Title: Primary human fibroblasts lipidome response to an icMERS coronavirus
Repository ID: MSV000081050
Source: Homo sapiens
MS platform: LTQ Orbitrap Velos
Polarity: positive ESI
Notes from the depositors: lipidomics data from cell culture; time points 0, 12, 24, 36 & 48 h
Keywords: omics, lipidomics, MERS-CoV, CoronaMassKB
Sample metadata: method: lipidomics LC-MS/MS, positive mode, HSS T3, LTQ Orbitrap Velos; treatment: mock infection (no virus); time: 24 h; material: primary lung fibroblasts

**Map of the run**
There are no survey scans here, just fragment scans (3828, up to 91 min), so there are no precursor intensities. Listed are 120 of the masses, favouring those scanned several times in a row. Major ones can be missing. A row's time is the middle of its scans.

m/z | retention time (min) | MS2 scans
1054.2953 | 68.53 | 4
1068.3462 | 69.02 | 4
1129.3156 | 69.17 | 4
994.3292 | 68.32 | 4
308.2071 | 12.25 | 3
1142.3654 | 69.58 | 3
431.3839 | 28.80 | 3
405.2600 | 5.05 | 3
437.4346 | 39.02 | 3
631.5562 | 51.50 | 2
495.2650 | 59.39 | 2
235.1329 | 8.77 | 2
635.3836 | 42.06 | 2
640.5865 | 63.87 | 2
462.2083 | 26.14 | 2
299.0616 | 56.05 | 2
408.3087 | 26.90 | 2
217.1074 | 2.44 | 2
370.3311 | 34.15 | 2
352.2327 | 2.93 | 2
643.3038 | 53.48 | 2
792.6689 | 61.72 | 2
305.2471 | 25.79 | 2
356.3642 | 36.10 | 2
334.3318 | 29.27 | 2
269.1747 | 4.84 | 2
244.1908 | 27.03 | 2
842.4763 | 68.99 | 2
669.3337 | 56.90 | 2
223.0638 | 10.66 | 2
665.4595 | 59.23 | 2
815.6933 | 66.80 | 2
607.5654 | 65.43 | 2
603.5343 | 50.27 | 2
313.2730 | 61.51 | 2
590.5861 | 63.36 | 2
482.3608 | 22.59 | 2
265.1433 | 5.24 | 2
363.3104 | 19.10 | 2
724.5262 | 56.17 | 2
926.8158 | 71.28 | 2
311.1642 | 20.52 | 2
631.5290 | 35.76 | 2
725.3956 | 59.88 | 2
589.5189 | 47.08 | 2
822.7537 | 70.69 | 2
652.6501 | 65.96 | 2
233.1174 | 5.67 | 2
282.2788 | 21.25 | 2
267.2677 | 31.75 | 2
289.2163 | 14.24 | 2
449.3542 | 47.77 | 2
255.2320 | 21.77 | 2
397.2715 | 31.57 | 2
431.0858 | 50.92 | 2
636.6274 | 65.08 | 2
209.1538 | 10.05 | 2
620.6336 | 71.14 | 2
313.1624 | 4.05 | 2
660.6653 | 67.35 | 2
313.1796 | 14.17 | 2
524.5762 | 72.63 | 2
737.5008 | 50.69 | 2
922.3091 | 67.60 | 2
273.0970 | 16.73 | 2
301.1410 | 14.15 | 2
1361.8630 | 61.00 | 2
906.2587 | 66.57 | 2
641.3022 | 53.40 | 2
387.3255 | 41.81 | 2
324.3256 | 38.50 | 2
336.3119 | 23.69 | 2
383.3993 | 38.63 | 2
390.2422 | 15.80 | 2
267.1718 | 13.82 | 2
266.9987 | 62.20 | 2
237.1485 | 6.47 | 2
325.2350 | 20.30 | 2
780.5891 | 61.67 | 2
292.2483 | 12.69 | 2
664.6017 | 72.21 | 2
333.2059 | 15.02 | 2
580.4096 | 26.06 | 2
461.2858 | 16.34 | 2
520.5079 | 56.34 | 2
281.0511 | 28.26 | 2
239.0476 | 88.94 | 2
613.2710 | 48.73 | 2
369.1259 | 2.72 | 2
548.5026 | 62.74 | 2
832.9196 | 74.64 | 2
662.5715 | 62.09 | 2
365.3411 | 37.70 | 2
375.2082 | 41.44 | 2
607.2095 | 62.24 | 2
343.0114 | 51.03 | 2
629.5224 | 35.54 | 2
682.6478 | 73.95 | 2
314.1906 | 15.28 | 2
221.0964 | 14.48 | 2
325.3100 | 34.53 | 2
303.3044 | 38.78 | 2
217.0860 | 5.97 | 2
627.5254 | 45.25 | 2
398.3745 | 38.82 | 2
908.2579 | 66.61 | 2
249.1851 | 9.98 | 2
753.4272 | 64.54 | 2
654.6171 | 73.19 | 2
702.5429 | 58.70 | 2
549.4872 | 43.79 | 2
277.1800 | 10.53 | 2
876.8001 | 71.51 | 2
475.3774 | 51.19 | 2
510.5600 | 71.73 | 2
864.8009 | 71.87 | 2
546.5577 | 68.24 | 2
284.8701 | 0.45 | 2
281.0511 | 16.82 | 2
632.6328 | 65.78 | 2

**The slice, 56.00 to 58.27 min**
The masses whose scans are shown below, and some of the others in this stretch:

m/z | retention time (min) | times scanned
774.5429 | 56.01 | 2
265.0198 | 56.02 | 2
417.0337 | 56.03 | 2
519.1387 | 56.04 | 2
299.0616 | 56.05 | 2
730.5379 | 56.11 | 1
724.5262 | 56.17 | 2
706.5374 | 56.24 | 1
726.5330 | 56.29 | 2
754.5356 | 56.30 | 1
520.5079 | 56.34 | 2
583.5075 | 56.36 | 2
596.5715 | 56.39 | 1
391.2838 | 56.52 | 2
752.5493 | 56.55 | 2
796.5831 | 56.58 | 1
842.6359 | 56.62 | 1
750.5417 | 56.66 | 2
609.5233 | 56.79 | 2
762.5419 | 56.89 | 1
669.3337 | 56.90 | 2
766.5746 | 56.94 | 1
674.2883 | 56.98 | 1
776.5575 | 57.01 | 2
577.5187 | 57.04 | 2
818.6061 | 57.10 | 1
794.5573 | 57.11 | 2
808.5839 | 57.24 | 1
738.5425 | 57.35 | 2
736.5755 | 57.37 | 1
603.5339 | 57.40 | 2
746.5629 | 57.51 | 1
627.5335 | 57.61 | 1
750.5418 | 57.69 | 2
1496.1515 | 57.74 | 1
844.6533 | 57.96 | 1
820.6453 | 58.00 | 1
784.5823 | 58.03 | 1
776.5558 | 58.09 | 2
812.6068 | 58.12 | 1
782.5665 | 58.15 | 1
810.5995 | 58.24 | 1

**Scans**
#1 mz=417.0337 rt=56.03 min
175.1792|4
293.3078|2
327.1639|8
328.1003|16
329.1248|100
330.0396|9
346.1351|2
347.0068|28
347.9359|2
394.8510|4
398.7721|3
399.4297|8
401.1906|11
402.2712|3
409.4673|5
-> Reads as inorganic or metal-containing ion. This scan alone may not settle the call.

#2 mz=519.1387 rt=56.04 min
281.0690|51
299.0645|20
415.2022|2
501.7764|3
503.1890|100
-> Reads as siloxane background ion. This scan alone may not settle the call.

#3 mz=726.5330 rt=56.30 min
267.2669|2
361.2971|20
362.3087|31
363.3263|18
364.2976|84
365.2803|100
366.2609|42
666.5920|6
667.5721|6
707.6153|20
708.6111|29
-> Ion formula probably C41H75NO7P+. The selected precursor is its M+2 isotope peak.

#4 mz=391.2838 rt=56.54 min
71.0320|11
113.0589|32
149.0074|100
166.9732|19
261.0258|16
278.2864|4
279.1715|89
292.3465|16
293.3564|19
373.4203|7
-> Ion formula probably C24H39O4+. Much of the strong signal is not assigned to this ion.

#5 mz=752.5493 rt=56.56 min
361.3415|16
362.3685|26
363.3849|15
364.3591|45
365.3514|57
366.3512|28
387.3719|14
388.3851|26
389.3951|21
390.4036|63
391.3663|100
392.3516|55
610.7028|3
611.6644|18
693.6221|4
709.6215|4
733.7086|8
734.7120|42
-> Ion formula probably C43H77NO7P+. The selected precursor is its M+2 isotope peak.

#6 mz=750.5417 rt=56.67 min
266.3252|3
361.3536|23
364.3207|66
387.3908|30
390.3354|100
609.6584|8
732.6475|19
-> The ion is C43H77NO7P+. Likely class: Glycerophospholipids. This scan alone may not settle the call.
Peaks:
390.3354: C25H44NO2+
364.3207: C23H42NO2+

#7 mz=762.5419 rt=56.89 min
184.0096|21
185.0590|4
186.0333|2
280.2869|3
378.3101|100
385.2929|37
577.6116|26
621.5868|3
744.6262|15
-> Ion formula probably C44H77NO7P+. This scan alone may not settle the call.

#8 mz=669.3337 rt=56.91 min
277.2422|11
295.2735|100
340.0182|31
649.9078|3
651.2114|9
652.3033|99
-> Ranked ion formulas (unconfirmed): C40H46FN2O6+, score 0.09.

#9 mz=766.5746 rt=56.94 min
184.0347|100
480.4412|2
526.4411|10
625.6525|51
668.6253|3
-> Ion formula probably C44H81NO7P+. This scan alone may not settle the call. Much of the strong signal is not assigned to this ion.

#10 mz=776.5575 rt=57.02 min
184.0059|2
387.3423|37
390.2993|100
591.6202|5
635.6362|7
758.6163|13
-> The ion is C45H79NO7P+. This scan alone may not settle the call.
Peaks:
390.2993: C24H40NO3+

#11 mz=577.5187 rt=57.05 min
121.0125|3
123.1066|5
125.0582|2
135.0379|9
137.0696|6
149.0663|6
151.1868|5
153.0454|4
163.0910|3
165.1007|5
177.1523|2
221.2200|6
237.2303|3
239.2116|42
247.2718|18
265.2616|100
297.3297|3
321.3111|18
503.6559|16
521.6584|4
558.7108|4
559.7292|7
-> The ion is C37H69O4+. This scan alone may not settle the call.

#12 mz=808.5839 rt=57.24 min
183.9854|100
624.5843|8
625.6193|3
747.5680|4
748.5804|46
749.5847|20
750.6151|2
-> Ion formula probably C46H83NO8P+. This scan alone may not settle the call. Much of the strong signal is not assigned to this ion.

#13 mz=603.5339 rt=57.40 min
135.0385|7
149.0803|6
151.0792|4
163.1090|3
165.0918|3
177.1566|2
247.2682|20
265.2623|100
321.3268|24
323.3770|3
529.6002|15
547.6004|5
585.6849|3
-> The ion is C39H71O4+. This scan alone may not settle the call. Much of the strong signal is not assigned to this ion.

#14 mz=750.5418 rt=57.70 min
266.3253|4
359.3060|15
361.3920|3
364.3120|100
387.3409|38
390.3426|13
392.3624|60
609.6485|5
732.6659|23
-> The ion is C43H77NO7P+. This scan alone may not settle the call.

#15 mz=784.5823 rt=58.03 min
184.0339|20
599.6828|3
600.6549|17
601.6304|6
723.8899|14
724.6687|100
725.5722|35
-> Ion formula probably C44H83NO8P+. This scan alone may not settle the call. Much of the strong signal is not assigned to this ion.

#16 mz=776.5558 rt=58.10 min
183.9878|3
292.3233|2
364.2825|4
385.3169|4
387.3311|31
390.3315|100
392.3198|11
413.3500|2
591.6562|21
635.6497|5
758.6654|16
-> The ion is C45H79NO7P+. This scan alone may not settle the call.

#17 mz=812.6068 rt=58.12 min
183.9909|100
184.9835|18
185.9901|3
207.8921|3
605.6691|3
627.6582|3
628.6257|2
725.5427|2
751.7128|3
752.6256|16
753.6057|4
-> Ion formula probably C46H85NO8P+. The selected precursor is its M+2 isotope peak.

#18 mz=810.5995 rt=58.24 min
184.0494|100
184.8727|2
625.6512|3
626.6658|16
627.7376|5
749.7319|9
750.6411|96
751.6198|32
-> Ion formula probably C46H85NO8P+. Much of the strong signal is not assigned to this ion.

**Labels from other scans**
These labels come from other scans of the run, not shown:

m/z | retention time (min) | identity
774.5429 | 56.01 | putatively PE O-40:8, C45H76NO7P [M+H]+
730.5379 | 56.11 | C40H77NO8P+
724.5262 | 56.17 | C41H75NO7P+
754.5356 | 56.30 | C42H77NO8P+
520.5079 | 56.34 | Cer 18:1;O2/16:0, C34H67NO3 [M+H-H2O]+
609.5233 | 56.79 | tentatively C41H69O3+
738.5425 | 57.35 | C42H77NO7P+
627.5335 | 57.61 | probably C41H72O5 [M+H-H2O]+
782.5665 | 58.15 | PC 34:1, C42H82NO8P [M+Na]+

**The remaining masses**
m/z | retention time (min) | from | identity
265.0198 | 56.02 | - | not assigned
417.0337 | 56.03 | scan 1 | probably an inorganic or metal-containing ion
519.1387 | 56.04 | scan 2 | probably a siloxane background ion
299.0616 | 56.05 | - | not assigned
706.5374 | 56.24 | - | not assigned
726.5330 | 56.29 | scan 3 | perhaps an isotope peak of C41H75NO7P+
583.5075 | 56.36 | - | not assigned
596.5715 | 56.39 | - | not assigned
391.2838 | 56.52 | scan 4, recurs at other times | tentatively C24H39O4+ (the spectrum may be mixed) (perhaps background, or a peak's tail)
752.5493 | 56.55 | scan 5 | perhaps an isotope peak of C43H77NO7P+
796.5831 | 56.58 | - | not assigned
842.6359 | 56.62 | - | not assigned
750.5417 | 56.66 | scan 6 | probably C43H77NO7P+
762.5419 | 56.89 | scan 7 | tentatively C44H77NO7P+
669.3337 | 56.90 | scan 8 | not assigned
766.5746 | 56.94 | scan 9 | tentatively C44H81NO7P+ (the spectrum may be mixed)
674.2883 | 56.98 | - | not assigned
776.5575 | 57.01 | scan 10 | probably C45H79NO7P+
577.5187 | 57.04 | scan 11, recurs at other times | probably C37H69O4+ (perhaps background, or a peak's tail)
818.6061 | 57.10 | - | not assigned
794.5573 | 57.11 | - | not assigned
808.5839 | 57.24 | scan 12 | tentatively C46H83NO8P+ (the spectrum may be mixed)
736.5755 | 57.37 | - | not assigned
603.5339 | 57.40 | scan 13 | probably C39H71O4+ (the spectrum may be mixed)
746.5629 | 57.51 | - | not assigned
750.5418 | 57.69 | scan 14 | probably C43H77NO7P+
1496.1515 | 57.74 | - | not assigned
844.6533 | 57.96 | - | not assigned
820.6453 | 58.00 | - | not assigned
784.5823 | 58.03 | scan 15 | tentatively C44H83NO8P+ (the spectrum may be mixed)
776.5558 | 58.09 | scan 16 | probably C45H79NO7P+
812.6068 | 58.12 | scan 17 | perhaps an isotope peak of C46H85NO8P+
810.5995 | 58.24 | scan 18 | tentatively C46H85NO8P+ (the spectrum may be mixed)